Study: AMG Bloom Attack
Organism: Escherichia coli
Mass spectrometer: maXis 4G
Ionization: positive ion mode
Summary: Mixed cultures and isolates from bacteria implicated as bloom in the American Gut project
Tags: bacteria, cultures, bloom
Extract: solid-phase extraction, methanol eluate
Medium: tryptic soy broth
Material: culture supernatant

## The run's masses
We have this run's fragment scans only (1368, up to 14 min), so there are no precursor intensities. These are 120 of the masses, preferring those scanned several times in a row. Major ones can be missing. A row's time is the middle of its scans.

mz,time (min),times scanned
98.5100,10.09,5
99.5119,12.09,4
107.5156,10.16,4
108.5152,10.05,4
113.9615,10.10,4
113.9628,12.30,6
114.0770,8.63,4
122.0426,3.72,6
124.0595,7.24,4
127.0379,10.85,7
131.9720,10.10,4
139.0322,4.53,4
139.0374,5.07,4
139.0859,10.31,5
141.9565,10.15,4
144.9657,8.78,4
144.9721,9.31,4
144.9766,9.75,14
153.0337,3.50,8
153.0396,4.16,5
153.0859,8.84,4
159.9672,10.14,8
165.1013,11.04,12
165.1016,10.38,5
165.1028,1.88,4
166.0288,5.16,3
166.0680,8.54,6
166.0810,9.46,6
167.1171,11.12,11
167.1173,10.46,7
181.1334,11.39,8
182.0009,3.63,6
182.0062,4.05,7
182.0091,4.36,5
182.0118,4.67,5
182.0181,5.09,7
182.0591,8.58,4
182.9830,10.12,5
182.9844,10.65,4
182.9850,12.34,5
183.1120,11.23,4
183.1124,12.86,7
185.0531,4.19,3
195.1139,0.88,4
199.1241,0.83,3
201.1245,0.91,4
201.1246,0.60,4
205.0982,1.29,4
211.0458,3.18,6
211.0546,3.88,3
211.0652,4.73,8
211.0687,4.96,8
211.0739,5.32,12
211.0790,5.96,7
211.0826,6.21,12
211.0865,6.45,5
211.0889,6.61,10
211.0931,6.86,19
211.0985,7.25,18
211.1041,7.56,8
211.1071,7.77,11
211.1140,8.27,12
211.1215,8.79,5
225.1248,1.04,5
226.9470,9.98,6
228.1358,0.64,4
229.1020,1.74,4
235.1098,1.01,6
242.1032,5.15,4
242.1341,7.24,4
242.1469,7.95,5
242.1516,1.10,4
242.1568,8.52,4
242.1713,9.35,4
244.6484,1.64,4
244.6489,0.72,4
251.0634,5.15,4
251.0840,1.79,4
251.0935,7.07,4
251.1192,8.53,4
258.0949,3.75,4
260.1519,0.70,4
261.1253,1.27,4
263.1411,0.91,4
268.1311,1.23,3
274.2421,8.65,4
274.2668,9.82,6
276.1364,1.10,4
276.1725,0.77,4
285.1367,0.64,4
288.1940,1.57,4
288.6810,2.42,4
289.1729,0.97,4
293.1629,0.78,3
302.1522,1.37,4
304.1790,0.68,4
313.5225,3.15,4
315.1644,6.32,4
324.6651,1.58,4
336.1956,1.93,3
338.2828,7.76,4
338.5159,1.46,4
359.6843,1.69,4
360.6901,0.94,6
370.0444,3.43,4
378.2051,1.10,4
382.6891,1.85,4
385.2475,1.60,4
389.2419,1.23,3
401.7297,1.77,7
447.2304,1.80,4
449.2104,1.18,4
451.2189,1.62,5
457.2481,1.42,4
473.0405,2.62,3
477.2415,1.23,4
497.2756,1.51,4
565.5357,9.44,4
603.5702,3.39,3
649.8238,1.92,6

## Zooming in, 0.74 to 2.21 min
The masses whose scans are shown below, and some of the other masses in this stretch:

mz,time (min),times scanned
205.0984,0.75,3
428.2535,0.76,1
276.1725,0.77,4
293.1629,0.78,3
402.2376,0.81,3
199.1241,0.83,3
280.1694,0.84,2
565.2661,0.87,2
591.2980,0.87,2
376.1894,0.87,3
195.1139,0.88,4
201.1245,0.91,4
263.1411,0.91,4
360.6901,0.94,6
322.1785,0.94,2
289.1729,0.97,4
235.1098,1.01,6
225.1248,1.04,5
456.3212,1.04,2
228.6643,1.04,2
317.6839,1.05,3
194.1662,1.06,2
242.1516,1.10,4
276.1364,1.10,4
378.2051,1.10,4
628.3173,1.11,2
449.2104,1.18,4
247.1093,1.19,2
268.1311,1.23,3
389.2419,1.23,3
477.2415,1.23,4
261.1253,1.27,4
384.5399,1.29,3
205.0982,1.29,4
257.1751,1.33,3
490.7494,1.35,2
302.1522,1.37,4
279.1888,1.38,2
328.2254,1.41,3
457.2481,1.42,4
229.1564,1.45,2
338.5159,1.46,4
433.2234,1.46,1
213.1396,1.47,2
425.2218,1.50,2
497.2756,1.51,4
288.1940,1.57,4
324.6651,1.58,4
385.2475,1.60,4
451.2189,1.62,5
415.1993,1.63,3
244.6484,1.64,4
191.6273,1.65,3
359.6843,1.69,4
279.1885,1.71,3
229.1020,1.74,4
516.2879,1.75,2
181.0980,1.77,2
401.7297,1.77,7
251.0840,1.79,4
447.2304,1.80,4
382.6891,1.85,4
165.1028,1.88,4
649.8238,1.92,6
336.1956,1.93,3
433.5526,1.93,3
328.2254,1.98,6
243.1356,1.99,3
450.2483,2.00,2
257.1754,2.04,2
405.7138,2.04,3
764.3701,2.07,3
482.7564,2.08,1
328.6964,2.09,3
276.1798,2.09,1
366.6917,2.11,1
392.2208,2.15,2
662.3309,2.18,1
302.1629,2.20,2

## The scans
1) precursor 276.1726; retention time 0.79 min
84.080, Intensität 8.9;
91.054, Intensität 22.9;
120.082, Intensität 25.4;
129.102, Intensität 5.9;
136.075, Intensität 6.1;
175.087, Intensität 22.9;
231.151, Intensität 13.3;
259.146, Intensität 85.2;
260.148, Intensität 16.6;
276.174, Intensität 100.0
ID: Ranked ion formulas (unconfirmed): C15H22N3O2+, score 0.35. Losses from the precursor: NH3 to 259.146, CH3NO to 231.151. By mass alone: 84.080 C5H10N+.

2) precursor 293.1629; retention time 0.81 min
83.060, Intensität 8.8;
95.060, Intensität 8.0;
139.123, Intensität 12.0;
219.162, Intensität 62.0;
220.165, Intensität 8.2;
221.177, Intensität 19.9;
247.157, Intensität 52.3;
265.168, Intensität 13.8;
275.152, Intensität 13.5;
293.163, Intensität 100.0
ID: The ion is C14H21N4O3+. Class: Carboxylic acids and derivatives.
Fragment ions:
- 293.163 precursor
- 275.152 C14H19N4O2+ (loss of H2O)
- 265.168 C13H21N4O2+ (loss of CO)
- 247.157 C13H19N4O+ (loss of CH2O2)
- 221.177 C12H21N4+ (loss of C2O3)
- 139.123 C8H15N2+
- 95.060 C5H7N2+
- 83.060 C4H7N2+
Structure candidates for C14H20N4O3 [M+H]+, most likely first:
- CC(C)CC1NC=CN(C(Cc2cnc[nH]2)C(=O)O)C1=O (in silico) (10%)
- something else (90%)

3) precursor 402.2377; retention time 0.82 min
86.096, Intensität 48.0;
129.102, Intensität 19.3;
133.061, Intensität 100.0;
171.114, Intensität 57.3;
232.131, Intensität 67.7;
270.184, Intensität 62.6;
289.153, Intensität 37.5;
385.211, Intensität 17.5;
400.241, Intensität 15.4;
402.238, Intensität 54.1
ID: Ion C17H32N5O6+, likely [M+H]+ of C17H31N5O6; structure open.
Fragment ions:
- 402.238 precursor
- 385.211 C17H29N4O6+ (loss of NH3)
- 171.114 C8H15N2O2+
- 133.061 C4H9N2O3+
- 129.102 C6H13N2O+
- 86.096 C5H12N+

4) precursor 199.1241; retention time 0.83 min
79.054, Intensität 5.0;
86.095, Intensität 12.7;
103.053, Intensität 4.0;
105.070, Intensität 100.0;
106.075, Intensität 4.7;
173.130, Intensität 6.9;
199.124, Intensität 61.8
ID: Ranked ion formulas (unconfirmed): C13H15N2+, score 0.62. The first would be C13H14N2 as [M+H]+. Under C13H15N2+: fragment formulas: 105.070 C8H9+, 103.053 C8H7+, 79.054 C6H7+.

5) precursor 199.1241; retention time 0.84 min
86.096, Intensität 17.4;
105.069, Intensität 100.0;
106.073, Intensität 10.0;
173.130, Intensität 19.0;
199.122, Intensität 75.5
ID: Ranked ion formulas (unconfirmed): C13H15N2+, score 0.55. The first would be C13H14N2 as [M+H]+. By mass alone: 86.096 C5H12N+.

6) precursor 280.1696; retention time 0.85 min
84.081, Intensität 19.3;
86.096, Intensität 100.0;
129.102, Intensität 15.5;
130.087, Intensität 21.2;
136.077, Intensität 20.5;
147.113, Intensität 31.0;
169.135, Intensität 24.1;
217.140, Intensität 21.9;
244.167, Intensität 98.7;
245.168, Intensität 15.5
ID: Ranked ion formulas (unconfirmed): C11H26N3O3S+, score 0.13. By mass alone: 169.135 C9H17N2O+, 86.096 C5H12N+, 84.081 C5H10N+.

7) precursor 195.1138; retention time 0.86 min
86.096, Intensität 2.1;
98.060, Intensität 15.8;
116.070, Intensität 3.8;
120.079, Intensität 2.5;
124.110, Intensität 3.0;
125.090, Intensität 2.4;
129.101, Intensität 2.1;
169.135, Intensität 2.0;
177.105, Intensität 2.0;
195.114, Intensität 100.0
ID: The ion is C10H15N2O2+. This scan alone may not settle the call.
Fragment ions:
- 195.114 precursor
- 129.101 C6H13N2O+ (loss of C4H2O)
- 124.110 C8H14N+ (loss of C2HNO2)
- 116.070 C5H10NO2+ (loss of C5H5N)
- 98.060 C5H8NO+ (loss of C5H7NO)
- 86.096 C5H12N+

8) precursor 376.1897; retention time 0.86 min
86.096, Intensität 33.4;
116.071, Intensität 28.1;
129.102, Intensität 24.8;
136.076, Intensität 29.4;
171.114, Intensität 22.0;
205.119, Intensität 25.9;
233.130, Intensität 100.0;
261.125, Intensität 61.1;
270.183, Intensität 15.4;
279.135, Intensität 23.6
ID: [M+H]+ of C19H25N3O5; a weak lead is Pro-Tyr-Pro, O=C(NC(Cc1ccc(O)cc1)C(=O)N1CCCC1C(=O)O)C1CCCN1 or something close to it.
Fragment ions:
- 279.135 C14H19N2O4+ (loss of C5H7NO)
- 205.119 C8H17N2O4+
- 171.114 C8H15N2O2+
- 136.076 C8H10NO+
- 129.102 C6H13N2O+
- 116.071 C5H10NO2+
- 86.096 C5H12N+
Structure candidates for C19H25N3O5 [M+H]+, most likely first:
- Pro-Tyr-Pro, O=C(NC(Cc1ccc(O)cc1)C(=O)N1CCCC1C(=O)O)C1CCCN1 (17%)
- something else (83%)

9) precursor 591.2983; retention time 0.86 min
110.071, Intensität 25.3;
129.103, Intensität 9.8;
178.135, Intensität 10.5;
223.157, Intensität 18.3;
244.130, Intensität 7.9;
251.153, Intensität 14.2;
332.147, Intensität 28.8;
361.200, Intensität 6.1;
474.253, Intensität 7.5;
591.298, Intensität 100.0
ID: Unassigned.

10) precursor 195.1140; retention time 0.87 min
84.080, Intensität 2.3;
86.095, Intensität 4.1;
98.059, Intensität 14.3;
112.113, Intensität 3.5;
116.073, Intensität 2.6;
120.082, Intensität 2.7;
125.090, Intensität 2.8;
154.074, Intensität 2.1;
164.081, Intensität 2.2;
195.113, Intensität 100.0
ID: Best ion formula, uncertain: C10H15N2O2+.
Fragment ions:
- 195.113 precursor
- 120.082 C8H10N+ (loss of C2H5NO2)
- 112.113 C7H14N+ (loss of C3HNO2)
- 98.059 C5H8NO+ (loss of C5H7NO)
- 86.095 C5H12N+
- 84.080 C5H10N+

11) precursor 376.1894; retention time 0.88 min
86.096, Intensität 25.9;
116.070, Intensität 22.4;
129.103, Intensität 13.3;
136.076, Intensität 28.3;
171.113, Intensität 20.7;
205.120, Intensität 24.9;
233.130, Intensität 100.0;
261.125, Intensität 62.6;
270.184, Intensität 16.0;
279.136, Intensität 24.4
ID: [M+H]+ of C19H25N3O5; a weak lead is Pro-Tyr-Pro, O=C(NC(Cc1ccc(O)cc1)C(=O)N1CCCC1C(=O)O)C1CCCN1 or something close to it.
Fragment ions:
- 270.184 C18H24NO+
- 171.113 C8H15N2O2+
- 136.076 C8H10NO+
- 129.103 C6H13N2O+
- 116.070 C5H10NO2+
- 86.096 C5H12N+
Structure candidates for C19H25N3O5 [M+H]+, most likely first:
- Pro-Tyr-Pro, O=C(NC(Cc1ccc(O)cc1)C(=O)N1CCCC1C(=O)O)C1CCCN1 (17%)
- something else (83%)

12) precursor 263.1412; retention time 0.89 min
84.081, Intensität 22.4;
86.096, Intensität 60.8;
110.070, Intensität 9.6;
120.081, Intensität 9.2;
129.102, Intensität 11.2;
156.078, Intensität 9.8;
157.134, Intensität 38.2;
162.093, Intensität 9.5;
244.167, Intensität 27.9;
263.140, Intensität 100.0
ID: Ion C11H23N2O3S+, likely [M+H]+ of C11H22N2O3S; structure open. Class: Carboxylic acids and derivatives. This scan alone may not settle the call.
Fragment ions:
- 263.140 precursor
- 162.093 C7H16NOS+
- 157.134 C8H17N2O+
- 129.102 C6H13N2O+
- 120.081 C8H10N+
- 86.096 C5H12N+
- 84.081 C5H10N+

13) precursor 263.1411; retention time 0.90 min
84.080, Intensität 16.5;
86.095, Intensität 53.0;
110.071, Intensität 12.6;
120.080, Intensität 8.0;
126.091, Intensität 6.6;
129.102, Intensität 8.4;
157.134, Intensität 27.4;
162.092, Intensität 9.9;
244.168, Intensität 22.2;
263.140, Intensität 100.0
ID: [M+H]+ of C11H22N2O3S; a weak lead is H-Ile-Met-OH, CCC(C)C(N)C(=O)NC(CCSC)C(=O)O or something close to it. Class: Carboxylic acids and derivatives. This scan alone may not settle the call.
Fragment ions:
- 263.140 precursor
- 162.092 C10H12NO+
- 157.134 C8H17N2O+
- 129.102 C6H13N2O+
- 126.091 C7H12NO+
- 120.080 C8H10N+
- 86.095 C5H12N+
- 84.080 C5H10N+

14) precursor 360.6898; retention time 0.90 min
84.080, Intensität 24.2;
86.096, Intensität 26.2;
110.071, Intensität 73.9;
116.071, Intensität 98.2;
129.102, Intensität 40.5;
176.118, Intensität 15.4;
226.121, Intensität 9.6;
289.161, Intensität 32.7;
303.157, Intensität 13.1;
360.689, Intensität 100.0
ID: By mass alone: 116.071 C5H10NO2+, 86.096 C5H12N+, 84.080 C5H10N+.

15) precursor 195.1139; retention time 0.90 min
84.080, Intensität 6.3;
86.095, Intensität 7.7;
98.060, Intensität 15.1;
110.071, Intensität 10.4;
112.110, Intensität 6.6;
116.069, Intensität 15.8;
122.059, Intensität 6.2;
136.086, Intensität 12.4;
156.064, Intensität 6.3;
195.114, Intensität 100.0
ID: The ion is C10H15N2O2+. This scan alone may not settle the call.

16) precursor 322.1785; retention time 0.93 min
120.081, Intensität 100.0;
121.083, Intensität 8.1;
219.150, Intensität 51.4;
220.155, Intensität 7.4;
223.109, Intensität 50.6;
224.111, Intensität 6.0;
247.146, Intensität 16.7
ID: [M+H]+ of C16H23N3O4; probably Val-Phe-Gly, CC(C)C(N)C(=O)NC(Cc1ccccc1)C(=O)NCC(=O)O or a near isomer. Class: Polypeptides.
Fragment ions:
- 223.109 C11H15N2O3+ (loss of C5H9NO)
- 219.150 C13H19N2O+
- 120.081 C8H10N+

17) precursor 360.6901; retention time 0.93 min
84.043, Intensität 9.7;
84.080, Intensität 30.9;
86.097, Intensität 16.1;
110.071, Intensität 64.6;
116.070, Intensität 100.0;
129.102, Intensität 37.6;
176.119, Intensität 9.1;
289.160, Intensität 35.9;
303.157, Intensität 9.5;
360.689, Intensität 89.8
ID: By mass alone: 116.070 C5H10NO2+, 86.097 C5H12N+, 84.080 C5H10N+.

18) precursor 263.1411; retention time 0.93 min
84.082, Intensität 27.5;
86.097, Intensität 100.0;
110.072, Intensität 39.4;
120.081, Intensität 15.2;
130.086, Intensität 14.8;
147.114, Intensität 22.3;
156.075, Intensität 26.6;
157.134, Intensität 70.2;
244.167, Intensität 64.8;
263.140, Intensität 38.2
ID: Ion C11H23N2O3S+, likely [M+H]+ of C11H22N2O3S; structure open. Class: Carboxylic acids and derivatives. This scan alone may not settle the call.
Fragment ions:
- 263.140 precursor
- 157.134 C8H17N2O+
- 130.086 C6H12NO2+
- 120.081 C8H10N+
- 86.097 C5H12N+
- 84.082 C5H10N+

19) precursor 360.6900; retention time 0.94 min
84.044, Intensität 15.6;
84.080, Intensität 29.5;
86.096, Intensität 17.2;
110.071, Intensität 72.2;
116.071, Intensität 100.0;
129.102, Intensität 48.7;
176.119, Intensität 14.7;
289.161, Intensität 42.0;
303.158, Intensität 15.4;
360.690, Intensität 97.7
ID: By mass alone: 116.071 C5H10NO2+, 86.096 C5H12N+, 84.080 C5H10N+.

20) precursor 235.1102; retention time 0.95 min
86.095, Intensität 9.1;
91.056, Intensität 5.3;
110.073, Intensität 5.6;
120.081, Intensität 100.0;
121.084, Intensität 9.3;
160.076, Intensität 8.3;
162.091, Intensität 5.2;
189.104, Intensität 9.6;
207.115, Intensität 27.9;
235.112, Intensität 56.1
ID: Ranked ion formulas (unconfirmed): C9H19N2O3S+, score 0.43; C12H15N2O3+, score 0.32. Losses from the precursor: CO to 207.115. By mass alone: 120.081 C8H10N+, 86.095 C5H12N+.

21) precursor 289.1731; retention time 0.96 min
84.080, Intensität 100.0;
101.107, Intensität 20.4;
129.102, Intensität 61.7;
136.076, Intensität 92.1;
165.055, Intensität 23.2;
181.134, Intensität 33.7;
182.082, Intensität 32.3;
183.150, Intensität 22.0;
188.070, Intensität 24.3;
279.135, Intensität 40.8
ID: By mass alone: 101.107 C5H13N2+, 84.080 C5H10N+.

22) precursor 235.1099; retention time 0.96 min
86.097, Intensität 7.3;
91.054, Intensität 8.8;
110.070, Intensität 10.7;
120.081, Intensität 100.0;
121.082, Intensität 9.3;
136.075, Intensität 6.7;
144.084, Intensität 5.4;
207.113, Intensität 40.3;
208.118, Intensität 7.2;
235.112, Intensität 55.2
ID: Losses from the precursor: CO to 207.113. By mass alone: 86.097 C5H12N+.

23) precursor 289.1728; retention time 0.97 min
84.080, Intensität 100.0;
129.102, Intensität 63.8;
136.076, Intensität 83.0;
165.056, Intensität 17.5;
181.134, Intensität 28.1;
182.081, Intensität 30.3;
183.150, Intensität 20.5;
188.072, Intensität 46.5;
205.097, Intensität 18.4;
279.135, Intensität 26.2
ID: By mass alone: 84.080 C5H10N+.

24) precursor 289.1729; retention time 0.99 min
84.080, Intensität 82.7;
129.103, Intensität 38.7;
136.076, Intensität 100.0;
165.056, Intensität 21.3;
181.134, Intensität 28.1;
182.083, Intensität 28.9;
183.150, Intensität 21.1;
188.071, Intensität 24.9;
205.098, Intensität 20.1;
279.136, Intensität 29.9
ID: By mass alone: 84.080 C5H10N+.

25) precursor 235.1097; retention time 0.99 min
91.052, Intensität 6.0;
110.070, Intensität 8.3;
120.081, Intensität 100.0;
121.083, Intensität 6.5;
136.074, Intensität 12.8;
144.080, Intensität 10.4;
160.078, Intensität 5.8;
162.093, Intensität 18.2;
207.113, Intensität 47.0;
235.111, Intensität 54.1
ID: Ranked ion formulas (unconfirmed): C12H15N2O3+, score 0.20. Losses from the precursor: CO to 207.113. By mass alone: 120.081 C8H10N+.

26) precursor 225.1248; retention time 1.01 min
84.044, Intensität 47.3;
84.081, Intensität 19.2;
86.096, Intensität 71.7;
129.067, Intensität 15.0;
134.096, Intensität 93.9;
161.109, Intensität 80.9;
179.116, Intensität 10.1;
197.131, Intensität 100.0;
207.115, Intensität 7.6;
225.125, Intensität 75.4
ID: Ion C11H17N2O3+, likely [M+H]+ of C11H16N2O3; structure open. Class: Carboxylic acids and derivatives.
Fragment ions:
- 225.125 precursor
- 134.096 C9H12N+ (loss of C2H5NO3)
- 129.067 C5H9N2O2+ (loss of C6H8O)
- 86.096 C5H12N+
- 84.081 C5H10N+
- 84.044 C4H6NO+

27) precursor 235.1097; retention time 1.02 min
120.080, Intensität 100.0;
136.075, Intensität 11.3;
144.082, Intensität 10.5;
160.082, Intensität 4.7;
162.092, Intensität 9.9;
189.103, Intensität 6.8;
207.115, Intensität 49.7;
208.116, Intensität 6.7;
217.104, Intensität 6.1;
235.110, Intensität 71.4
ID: Ranked ion formulas (unconfirmed): C9H19N2O3S+, score 0.17. Losses from the precursor: CO to 207.115.

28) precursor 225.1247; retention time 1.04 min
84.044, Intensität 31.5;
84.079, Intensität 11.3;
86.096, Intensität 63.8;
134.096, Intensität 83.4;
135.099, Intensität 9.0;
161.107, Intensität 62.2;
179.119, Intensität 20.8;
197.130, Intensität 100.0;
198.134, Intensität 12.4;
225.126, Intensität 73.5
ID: Ranked ion formulas (unconfirmed): C11H17N2O3+, score 0.79. The first would be C11H16N2O3 as [M+H]+. Under C11H17N2O3+: fragment formulas: 197.130 C10H17N2O2+, 179.119 C10H15N2O+, 161.107 C10H13N2+, 134.096 C9H12N+, 86.096 C5H12N+, 84.079 C5H10N+, 84.044 C4H6NO+. Losses from the precursor: CO to 197.130, CH2O2 to 179.119, CH2O2 + H2O to 161.107.

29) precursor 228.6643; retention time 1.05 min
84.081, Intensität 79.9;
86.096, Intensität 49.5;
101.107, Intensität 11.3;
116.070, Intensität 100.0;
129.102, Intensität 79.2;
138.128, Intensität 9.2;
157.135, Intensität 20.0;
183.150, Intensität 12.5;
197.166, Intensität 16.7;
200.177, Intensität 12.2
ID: Unknown.

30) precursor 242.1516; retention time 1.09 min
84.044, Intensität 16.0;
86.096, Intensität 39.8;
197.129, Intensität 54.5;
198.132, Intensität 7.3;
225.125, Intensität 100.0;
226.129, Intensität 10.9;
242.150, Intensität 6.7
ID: [M+H]+ of C11H19N3O3; a weak lead is CC(C)CC1NC(=O)C(CCC(N)=O)NC1=O or something close to it. Class: Carboxylic acids and derivatives.
Fragment ions:
- 242.150 precursor
- 225.125 C11H17N2O3+ (loss of NH3)
- 197.129 C10H17N2O2+ (loss of CH3NO)
- 86.096 C5H12N+
- 84.044 C4H6NO+

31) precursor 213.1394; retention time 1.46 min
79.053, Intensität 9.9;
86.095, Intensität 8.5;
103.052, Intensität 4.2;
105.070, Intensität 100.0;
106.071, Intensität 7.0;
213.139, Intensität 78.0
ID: Ion C14H17N2+, likely [M+H]+ of C14H16N2; structure open. This scan alone may not settle the call.
Fragment ions:
- 213.139 precursor
- 105.070 C8H9+
- 86.095 C5H12N+
- 79.053 C6H7+

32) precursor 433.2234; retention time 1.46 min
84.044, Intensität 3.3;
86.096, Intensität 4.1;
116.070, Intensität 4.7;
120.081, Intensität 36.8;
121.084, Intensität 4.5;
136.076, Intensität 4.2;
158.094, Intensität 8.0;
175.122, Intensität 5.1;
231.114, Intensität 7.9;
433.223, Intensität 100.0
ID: Ranked ion formulas (unconfirmed): C25H29N4O3+, score 0.49. By mass alone: 120.081 C8H10N+, 116.070 C5H10NO2+, 86.096 C5H12N+.

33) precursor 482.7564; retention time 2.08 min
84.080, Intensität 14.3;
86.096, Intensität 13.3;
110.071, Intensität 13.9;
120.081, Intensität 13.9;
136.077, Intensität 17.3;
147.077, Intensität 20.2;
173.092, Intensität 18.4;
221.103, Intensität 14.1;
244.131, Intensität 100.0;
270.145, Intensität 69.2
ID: By mass alone: 86.096 C5H12N+, 84.080 C5H10N+.

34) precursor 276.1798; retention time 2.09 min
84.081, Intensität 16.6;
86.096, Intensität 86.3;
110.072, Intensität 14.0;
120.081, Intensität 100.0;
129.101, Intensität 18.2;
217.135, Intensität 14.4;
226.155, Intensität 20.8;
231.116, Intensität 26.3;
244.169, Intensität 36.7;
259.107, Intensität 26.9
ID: Ranked ion formulas (unconfirmed): C13H26NO5+, score 0.45. By mass alone: 120.081 C8H10N+, 86.096 C5H12N+, 84.081 C5H10N+.

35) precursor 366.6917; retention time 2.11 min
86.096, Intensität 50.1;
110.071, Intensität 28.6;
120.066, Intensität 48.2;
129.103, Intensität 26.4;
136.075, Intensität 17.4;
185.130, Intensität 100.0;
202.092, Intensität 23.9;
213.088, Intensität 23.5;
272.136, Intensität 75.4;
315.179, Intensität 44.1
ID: By mass alone: 129.103 C6H13N2O+, 86.096 C5H12N+.

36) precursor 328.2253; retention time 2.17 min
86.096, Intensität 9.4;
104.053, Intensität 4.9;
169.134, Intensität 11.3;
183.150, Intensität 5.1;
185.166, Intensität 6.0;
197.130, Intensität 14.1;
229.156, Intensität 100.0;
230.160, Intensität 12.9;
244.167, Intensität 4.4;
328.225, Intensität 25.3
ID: Ion C16H30N3O4+, likely [M+H]+ of C16H29N3O4; structure open. Class: Carboxylic acids and derivatives.
Fragment ions:
- 328.225 precursor
- 197.130 C15H17+
- 185.166 C10H21N2O+
- 183.150 C10H19N2O+
- 169.134 C9H17N2O+
- 86.096 C5H12N+
Structure candidates for C16H29N3O4 [M+H]+, most likely first:
- Diprotin B, CC(C)CC(NC(=O)C1CCCN1C(=O)C(N)C(C)C)C(=O)O (50%)
- CCC(C)C(NC(=O)C1CCCN1C(=O)C(N)C(C)C)C(=O)O (31%)
- something else (19%)

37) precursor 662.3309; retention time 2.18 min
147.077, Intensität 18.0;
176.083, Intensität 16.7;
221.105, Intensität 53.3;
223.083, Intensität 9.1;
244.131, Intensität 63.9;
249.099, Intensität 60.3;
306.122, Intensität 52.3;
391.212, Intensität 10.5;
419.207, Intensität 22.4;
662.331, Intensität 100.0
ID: Ion C29H44N9O9+, likely [M+H]+ of C29H43N9O9; structure open. Class: Polypeptides.
Fragment ions:
- 662.331 precursor
- 223.083 C9H11N4O3+
- 147.077 C5H11N2O3+
Structure candidates for C29H43N9O9 [M+H]+, most likely first:
- CCC(C)C(NC(=O)CNC(=O)C(Cc1cnc[nH]1)NC(=O)C1CCC(=O)N1)C(=O)N1CCCC1C(=O)NC(CCC(N)=O)C(=O)O (in silico) (8%)
- CC(C)CC(NC(=O)CNC(=O)C(Cc1cnc[nH]1)NC(=O)C1CCC(=O)N1)C(=O)N1CCCC1C(=O)NC(CCC(N)=O)C(=O)O (in silico) (3%)
- something else (89%)

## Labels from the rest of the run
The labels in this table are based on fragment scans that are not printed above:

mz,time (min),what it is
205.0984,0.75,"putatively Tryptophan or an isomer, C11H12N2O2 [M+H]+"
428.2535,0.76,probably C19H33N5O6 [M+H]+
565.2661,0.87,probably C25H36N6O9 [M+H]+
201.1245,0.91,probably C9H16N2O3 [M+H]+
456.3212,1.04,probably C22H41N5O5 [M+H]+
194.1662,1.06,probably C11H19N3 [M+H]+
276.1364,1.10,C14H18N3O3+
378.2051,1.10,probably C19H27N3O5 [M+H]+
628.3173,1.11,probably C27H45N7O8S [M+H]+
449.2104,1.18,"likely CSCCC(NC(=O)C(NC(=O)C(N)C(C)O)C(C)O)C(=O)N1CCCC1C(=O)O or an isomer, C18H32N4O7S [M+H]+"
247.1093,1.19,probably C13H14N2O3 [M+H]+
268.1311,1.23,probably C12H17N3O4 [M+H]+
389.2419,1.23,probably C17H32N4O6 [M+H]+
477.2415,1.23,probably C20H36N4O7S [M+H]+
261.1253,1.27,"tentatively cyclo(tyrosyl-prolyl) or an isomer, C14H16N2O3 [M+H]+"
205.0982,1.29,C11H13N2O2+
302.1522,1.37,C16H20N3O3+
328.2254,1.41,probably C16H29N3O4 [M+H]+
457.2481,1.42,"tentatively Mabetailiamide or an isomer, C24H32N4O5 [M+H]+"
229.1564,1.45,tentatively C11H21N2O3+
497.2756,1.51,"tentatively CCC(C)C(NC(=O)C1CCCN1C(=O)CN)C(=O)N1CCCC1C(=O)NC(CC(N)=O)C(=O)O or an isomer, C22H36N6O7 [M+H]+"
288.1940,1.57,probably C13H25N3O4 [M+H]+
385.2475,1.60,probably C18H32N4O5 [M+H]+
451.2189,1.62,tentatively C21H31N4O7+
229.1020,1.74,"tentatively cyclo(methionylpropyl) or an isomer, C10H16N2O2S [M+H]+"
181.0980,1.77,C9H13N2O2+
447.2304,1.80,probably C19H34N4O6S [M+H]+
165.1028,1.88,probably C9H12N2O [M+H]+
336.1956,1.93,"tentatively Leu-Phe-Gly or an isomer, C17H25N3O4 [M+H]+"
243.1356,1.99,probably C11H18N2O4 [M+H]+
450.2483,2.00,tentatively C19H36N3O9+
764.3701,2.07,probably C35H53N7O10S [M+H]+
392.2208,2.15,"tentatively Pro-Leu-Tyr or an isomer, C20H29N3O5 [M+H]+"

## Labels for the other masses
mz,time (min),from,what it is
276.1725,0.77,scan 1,not assigned
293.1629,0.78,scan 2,C14H21N4O3+
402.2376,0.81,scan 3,probably C17H31N5O6 [M+H]+
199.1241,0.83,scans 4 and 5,not assigned
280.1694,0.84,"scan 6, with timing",probably [M+NH4]+ of the molecule that gives 263.1411 (tentatively H-Ile-Met-OH or an isomer)
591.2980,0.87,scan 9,not assigned
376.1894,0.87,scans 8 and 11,"tentatively Pro-Tyr-Pro or an isomer, C19H25N3O5 [M+H]+"
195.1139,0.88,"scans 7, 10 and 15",probably C10H15N2O2+
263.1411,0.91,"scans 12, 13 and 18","tentatively H-Ile-Met-OH or an isomer, C11H22N2O3S [M+H]+"
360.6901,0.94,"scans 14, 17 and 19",not assigned
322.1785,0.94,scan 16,"likely Val-Phe-Gly or an isomer, C16H23N3O4 [M+H]+"
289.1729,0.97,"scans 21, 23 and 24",not assigned
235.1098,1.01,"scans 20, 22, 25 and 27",not assigned
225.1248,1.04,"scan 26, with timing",probably [M+H-NH3]+ of the molecule that gives 242.1516 (tentatively CC(C)CC1NC(=O)C(CCC(N)=O)NC1=O or an isomer)
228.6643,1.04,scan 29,not assigned
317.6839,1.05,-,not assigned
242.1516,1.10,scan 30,"tentatively CC(C)CC1NC(=O)C(CCC(N)=O)NC1=O or an isomer, C11H19N3O3 [M+H]+"
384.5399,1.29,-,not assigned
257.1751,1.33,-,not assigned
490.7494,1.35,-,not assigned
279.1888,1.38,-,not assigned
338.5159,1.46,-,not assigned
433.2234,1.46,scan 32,not assigned
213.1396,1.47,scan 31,probably C14H16N2 [M+H]+
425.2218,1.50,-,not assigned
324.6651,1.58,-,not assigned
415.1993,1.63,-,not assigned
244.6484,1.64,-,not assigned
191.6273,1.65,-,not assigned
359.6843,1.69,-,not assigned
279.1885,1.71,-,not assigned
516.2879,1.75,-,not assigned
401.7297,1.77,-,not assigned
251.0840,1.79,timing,probably [M+Na]+ of the molecule that gives 229.1020 (tentatively cyclo(methionylpropyl) or an isomer)
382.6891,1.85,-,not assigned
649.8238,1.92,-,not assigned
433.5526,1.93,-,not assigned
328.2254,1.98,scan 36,probably C16H29N3O4 [M+H]+
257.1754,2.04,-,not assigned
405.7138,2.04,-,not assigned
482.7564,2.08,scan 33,not assigned
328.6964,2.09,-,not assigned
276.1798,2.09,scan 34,not assigned
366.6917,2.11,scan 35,not assigned
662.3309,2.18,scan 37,probably C29H43N9O9 [M+H]+
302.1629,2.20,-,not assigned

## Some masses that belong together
- At 0.91 min, 2 masses probably come from one molecule, tentatively H-Ile-Met-OH or an isomer (C11H22N2O3S): 263.1411 [M+H]+ and 280.1694 [M+NH4]+.
- At 1.10 min, 2 masses probably come from one molecule, tentatively CC(C)CC1NC(=O)C(CCC(N)=O)NC1=O or an isomer (C11H19N3O3): 242.1516 [M+H]+ and 225.1248 [M+H-NH3]+.
- At 1.74 min, 2 masses probably come from one molecule, tentatively cyclo(methionylpropyl) or an isomer (C10H16N2O2S): 229.1020 [M+H]+ and 251.0840 [M+Na]+.